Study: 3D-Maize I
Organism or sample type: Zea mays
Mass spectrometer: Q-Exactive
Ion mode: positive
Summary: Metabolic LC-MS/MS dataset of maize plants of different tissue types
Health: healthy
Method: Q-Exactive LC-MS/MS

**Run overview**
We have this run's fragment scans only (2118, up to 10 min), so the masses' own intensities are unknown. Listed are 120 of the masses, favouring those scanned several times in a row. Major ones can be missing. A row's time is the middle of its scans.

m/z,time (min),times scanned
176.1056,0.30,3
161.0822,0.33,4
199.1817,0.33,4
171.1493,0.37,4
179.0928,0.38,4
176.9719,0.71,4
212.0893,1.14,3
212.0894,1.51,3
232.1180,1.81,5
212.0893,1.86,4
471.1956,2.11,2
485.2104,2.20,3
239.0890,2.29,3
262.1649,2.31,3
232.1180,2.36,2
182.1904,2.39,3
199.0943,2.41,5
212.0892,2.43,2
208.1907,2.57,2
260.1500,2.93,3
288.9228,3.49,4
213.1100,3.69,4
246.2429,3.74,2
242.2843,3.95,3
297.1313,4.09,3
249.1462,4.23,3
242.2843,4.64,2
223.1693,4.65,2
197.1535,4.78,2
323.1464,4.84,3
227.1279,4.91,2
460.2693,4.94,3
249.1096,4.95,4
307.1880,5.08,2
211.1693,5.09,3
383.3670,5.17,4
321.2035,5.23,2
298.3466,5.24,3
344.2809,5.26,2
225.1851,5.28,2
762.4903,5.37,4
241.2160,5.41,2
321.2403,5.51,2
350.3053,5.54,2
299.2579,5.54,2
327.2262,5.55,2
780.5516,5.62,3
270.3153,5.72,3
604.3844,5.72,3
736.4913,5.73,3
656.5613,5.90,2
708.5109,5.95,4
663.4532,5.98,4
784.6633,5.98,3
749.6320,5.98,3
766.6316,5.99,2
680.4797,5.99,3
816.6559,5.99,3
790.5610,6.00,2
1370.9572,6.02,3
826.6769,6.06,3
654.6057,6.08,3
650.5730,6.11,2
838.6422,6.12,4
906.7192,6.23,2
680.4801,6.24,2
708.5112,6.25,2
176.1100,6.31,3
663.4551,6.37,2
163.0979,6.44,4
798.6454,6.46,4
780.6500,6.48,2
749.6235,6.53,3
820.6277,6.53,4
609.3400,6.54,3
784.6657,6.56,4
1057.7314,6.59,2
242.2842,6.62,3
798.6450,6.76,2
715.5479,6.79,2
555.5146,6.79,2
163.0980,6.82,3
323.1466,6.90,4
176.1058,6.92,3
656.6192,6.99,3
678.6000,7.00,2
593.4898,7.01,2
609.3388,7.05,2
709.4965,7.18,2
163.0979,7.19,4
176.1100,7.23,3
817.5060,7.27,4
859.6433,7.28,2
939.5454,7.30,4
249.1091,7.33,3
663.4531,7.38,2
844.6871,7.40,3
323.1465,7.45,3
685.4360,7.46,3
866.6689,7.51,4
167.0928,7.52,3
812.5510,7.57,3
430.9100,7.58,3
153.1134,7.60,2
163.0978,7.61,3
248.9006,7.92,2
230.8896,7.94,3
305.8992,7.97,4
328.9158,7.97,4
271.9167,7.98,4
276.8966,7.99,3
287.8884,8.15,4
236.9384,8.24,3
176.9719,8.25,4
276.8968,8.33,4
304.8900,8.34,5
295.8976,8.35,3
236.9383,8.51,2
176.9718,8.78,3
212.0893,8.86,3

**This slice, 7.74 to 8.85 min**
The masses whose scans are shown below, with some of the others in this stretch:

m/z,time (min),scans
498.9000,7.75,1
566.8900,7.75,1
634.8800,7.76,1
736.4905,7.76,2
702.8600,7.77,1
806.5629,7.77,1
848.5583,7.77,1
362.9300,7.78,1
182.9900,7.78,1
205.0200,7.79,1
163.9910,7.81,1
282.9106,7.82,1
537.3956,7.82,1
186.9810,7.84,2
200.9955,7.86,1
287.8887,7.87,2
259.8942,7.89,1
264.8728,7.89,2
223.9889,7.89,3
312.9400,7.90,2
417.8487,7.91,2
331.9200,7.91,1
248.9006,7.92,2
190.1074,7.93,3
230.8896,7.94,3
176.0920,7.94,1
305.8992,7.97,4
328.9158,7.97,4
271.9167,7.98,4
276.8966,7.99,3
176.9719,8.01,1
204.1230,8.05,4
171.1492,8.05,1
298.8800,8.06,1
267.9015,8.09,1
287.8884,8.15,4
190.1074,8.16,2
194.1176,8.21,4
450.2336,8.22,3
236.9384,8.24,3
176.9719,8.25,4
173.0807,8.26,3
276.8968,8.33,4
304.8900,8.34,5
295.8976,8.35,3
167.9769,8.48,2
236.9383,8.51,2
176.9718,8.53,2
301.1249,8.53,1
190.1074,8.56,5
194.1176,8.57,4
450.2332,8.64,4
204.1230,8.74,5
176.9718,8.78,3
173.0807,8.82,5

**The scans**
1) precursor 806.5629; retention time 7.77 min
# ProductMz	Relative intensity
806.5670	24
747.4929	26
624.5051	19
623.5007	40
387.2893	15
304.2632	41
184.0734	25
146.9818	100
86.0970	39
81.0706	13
Likely formula C44H82NO8P ([M+Na]+, ion C44H82NNaO8P+). A better scan would help confirm this.
Assigned peaks: 81.0706 C6H9+ | 86.0970 C5H12N+ | 146.9818 C2H5NaO4P+ | 304.2632 C18H35NNaO+ | 806.5670 C44H82NNaO8P+ (precursor)

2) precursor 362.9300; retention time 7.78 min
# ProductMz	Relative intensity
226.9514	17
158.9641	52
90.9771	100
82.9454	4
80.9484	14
Likely salt cluster ion.

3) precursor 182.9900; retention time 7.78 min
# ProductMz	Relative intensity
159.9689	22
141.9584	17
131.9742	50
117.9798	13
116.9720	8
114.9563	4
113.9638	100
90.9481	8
Likely inorganic or metal-containing ion.

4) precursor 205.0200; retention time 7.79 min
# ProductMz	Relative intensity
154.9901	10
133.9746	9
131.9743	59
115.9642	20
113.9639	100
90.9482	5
Likely inorganic or metal-containing ion.

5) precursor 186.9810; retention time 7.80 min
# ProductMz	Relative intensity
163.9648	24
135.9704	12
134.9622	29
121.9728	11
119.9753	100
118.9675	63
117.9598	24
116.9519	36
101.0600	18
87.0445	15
Likely inorganic or metal-containing ion.

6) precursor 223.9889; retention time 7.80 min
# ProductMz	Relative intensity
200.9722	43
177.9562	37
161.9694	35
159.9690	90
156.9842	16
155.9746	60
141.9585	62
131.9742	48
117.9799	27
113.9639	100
Likely inorganic or metal-containing ion.

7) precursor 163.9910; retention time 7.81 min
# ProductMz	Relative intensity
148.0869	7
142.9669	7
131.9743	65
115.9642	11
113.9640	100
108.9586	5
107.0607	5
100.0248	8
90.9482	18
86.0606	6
Likely inorganic or metal-containing ion.

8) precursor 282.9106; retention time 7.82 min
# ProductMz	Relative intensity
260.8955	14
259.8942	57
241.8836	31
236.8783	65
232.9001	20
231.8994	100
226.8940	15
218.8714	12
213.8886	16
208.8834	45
Likely inorganic or metal-containing ion.

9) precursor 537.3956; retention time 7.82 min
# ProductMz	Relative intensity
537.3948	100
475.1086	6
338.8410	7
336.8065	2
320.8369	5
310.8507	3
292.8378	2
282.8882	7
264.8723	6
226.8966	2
Best ion formula, uncertain: C35H53O4+. A better scan would help confirm this.

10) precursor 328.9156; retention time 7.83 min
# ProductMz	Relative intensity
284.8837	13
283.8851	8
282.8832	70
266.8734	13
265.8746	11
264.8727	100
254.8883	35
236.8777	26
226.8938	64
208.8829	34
Likely inorganic or metal-containing ion.

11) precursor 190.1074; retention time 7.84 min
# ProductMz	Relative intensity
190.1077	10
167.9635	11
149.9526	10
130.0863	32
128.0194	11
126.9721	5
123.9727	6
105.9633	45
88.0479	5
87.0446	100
The ion is C8H16NO4+. Class: Carboxylic acids and derivatives.
Assigned peaks: 87.0446 C4H7O2+ | 130.0863 C6H12NO2+ loss of C2H4O2 | 190.1077 C8H16NO4+ (precursor)

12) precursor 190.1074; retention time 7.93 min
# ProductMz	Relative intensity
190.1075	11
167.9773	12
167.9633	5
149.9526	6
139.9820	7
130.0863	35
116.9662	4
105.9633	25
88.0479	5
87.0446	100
The ion is C8H16NO4+. Class: Carboxylic acids and derivatives.
Assigned peaks: 87.0446 C4H7O2+ | 130.0863 C6H12NO2+ loss of C2H4O2 | 190.1075 C8H16NO4+ (precursor)

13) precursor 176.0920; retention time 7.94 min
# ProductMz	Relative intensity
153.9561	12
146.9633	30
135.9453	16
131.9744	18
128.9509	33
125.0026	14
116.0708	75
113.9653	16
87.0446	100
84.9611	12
Likely formula C7H13NO4 ([M+H]+, ion C7H14NO4+). Class: Carboxylic acids and derivatives.
Assigned peaks: 87.0446 C4H7O2+ loss of C3H7NO2 | 116.0708 C5H10NO2+ loss of C2H4O2

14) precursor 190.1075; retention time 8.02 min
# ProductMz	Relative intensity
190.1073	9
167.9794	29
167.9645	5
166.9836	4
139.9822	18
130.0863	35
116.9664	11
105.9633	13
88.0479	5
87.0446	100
The ion is C8H16NO4+. Class: Carboxylic acids and derivatives.
Assigned peaks: 87.0446 C4H7O2+ | 130.0863 C6H12NO2+ loss of C2H4O2 | 190.1073 C8H16NO4+ (precursor)

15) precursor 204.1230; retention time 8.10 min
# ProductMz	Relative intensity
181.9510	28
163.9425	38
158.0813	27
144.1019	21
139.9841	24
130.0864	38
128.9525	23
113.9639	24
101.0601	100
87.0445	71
The ion is C9H18NO4+. Class: Carboxylic acids and derivatives.
Assigned peaks: 87.0445 C4H7O2+ | 101.0601 C5H9O2+ | 130.0864 C6H12NO2+ loss of C3H6O2 | 144.1019 C7H14NO2+ loss of C2H4O2 | 158.0813 C7H12NO3+ loss of C2H6O

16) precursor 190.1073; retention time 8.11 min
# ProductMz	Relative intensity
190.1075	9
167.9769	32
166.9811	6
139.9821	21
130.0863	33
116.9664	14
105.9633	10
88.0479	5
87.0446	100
The ion is C8H16NO4+. Class: Carboxylic acids and derivatives.
Assigned peaks: 87.0446 C4H7O2+ | 130.0863 C6H12NO2+ loss of C2H4O2 | 190.1075 C8H16NO4+ (precursor)

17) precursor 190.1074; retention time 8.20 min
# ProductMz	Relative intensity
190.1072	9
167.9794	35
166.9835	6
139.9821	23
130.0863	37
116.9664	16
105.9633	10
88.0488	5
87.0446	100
The ion is C8H16NO4+. Class: Carboxylic acids and derivatives.
Assigned peaks: 87.0446 C4H7O2+ | 130.0863 C6H12NO2+ loss of C2H4O2 | 190.1072 C8H16NO4+ (precursor)

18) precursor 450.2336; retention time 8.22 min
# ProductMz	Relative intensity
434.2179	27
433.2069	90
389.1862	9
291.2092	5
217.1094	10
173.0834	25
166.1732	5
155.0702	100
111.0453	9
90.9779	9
The ion is C20H36NO10+.
Assigned peaks: 111.0453 C6H7O2+ | 155.0702 C8H11O3+ | 173.0834 C11H11NO+• | 433.2069 C20H33O10+ loss of NH3 | 434.2179 C20H34O10+•

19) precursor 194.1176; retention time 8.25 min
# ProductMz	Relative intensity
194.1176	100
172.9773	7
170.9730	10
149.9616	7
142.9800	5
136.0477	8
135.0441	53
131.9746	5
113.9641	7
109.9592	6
The ion is C11H16NO2+.
Assigned peaks: 135.0441 C8H7O2+ loss of C3H9N | 194.1176 C11H16NO2+ (precursor)

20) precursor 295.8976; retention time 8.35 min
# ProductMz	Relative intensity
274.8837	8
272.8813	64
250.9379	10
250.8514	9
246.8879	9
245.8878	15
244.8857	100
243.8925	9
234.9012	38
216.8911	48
Likely inorganic or metal-containing ion.

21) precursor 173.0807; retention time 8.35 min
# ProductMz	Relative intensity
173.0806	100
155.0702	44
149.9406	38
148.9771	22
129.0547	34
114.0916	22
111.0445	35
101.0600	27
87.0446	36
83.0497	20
The ion is C8H13O4+.
Assigned peaks: 83.0497 C5H7O+ loss of C3H6O3 | 87.0446 C4H7O2+ loss of C4H6O2 | 101.0600 C5H9O2+ loss of C3H4O2 | 111.0445 C6H7O2+ loss of C2H6O2 | 129.0547 C6H9O3+ loss of C2H4O | 155.0702 C8H11O3+ loss of H2O | 173.0806 C8H13O4+ (precursor)

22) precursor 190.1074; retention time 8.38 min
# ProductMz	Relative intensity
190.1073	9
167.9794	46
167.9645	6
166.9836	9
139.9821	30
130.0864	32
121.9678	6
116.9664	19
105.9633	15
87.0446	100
The ion is C8H16NO4+. This ion alone may not settle the call.
Assigned peaks: 87.0446 C4H7O2+ | 190.1073 C8H16NO4+ (precursor)

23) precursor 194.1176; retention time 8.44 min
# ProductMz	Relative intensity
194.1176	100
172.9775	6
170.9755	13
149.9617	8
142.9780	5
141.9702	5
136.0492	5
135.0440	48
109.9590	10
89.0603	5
The ion is C11H16NO2+.
Assigned peaks: 135.0440 C8H7O2+ loss of C3H9N | 194.1176 C11H16NO2+ (precursor)

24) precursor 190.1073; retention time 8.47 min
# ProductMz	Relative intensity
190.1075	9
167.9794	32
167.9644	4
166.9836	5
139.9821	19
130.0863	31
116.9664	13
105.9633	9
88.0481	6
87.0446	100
The ion is C8H16NO4+. Class: Carboxylic acids and derivatives.
Assigned peaks: 87.0446 C4H7O2+ | 130.0863 C6H12NO2+ loss of C2H4O2 | 190.1075 C8H16NO4+ (precursor)

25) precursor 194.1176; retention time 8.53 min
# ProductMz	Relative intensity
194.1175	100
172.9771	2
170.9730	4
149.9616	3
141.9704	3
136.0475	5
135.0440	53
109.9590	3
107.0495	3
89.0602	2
The ion is C11H16NO2+.
Assigned peaks: 107.0495 C7H7O+ loss of C4H9NO | 135.0440 C8H7O2+ loss of C3H9N | 194.1175 C11H16NO2+ (precursor)

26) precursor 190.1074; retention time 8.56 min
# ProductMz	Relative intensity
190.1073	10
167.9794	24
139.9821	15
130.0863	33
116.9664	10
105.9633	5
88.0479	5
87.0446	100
The ion is C8H16NO4+. Class: Carboxylic acids and derivatives.
Assigned peaks: 87.0446 C4H7O2+ | 130.0863 C6H12NO2+ loss of C2H4O2 | 190.1073 C8H16NO4+ (precursor)

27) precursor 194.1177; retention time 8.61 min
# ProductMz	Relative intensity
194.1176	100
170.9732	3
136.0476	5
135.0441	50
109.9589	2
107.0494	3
The ion is C11H16NO2+.
Assigned peaks: 107.0494 C7H7O+ loss of C4H9NO | 135.0441 C8H7O2+ loss of C3H9N | 194.1176 C11H16NO2+ (precursor)

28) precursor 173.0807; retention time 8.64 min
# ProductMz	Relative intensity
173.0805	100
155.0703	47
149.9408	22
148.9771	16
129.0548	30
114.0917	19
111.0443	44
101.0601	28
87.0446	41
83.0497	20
The ion is C8H13O4+.
Assigned peaks: 83.0497 C5H7O+ loss of C3H6O3 | 87.0446 C4H7O2+ loss of C4H6O2 | 101.0601 C5H9O2+ loss of C3H4O2 | 111.0443 C6H7O2+ loss of C2H6O2 | 129.0548 C6H9O3+ loss of C2H4O | 155.0703 C8H11O3+ loss of H2O | 173.0805 C8H13O4+ (precursor)

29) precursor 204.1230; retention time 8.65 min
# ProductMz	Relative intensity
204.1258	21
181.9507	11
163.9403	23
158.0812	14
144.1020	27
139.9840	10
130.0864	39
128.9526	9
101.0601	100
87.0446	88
The ion is C9H18NO4+.
Assigned peaks: 87.0446 C4H7O2+ | 101.0601 C5H9O2+ | 130.0864 C6H12NO2+ loss of C3H6O2 | 144.1020 C7H14NO2+ loss of C2H4O2 | 158.0812 C7H12NO3+ loss of C2H6O | 204.1258 C9H18NO4+ (precursor)

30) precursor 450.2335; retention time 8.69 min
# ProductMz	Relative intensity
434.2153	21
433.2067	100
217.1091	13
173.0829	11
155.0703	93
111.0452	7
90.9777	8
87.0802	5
Likely formula C20H32O10 ([M+NH4]+, ion C20H36NO10+).
Assigned peaks: 87.0802 C5H11O+ | 111.0452 C6H7O2+ | 155.0703 C8H11O3+ | 217.1091 C10H17O5+ | 433.2067 C20H33O10+ loss of NH3 | 434.2153 C20H34O10+•
Possible structures for C20H32O10 [M+NH4]+ (probability): 53% 1,4,7,14,17,20-hexaoxacyclohexacosane-8,13,21,26-tetrone, O=C1CCCCC(=O)OCCOCCOC(=O)CCCCC(=O)OCCOCCO1 | 47% none of these

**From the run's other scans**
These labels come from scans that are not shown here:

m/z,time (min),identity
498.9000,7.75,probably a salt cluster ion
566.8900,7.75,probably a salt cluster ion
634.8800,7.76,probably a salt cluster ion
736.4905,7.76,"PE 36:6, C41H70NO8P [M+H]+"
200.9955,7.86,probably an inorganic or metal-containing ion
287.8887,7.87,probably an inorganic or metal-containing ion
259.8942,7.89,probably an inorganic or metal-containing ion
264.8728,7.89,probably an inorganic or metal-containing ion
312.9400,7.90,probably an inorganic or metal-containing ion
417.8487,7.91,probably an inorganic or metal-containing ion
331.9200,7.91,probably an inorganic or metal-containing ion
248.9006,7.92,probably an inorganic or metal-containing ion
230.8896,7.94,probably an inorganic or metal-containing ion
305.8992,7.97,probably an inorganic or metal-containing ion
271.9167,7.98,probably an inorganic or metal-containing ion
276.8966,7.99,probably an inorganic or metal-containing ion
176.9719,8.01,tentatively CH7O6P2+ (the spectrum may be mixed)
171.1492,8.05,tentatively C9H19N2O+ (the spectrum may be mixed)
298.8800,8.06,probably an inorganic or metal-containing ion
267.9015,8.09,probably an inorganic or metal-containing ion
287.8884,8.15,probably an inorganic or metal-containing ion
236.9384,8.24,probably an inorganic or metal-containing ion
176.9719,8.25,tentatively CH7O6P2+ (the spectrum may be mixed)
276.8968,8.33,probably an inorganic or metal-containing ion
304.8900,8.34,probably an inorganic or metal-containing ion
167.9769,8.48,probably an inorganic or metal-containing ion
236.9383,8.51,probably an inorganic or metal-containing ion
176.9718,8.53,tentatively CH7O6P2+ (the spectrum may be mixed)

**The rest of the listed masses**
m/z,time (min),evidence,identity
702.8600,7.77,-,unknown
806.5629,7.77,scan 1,probably C44H82NO8P [M+Na]+
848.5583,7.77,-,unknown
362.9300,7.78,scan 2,probably a salt cluster ion
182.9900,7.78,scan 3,probably an inorganic or metal-containing ion
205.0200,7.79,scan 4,probably an inorganic or metal-containing ion
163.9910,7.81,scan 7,probably an inorganic or metal-containing ion
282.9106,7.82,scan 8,probably an inorganic or metal-containing ion
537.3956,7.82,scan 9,tentatively C35H53O4+
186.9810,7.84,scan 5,probably an inorganic or metal-containing ion
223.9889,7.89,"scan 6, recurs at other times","probably an inorganic or metal-containing ion (perhaps background, or a peak's tail)"
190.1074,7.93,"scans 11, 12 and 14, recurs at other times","C8H16NO4+ (perhaps background, or a peak's tail)"
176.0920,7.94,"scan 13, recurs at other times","probably C7H13NO4 [M+H]+ (perhaps background, or a peak's tail)"
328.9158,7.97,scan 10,probably an inorganic or metal-containing ion
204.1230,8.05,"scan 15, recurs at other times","C9H18NO4+ (perhaps background, or a peak's tail)"
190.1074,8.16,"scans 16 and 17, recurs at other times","C8H16NO4+ (perhaps background, or a peak's tail)"
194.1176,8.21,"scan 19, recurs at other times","C11H16NO2+ (perhaps background, or a peak's tail)"
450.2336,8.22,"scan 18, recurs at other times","C20H36NO10+ (perhaps background, or a peak's tail)"
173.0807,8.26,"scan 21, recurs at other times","C8H13O4+ (perhaps background, or a peak's tail)"
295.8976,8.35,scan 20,probably an inorganic or metal-containing ion
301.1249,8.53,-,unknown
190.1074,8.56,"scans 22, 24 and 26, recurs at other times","probably C8H16NO4+ (perhaps background, or a peak's tail)"
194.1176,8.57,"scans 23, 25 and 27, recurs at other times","C11H16NO2+ (perhaps background, or a peak's tail)"
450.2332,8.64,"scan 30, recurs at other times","probably C20H32O10 [M+NH4]+ (perhaps background, or a peak's tail)"
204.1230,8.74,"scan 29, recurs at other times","C9H18NO4+ (perhaps background, or a peak's tail)"
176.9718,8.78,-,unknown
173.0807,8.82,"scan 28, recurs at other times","C8H13O4+ (perhaps background, or a peak's tail)"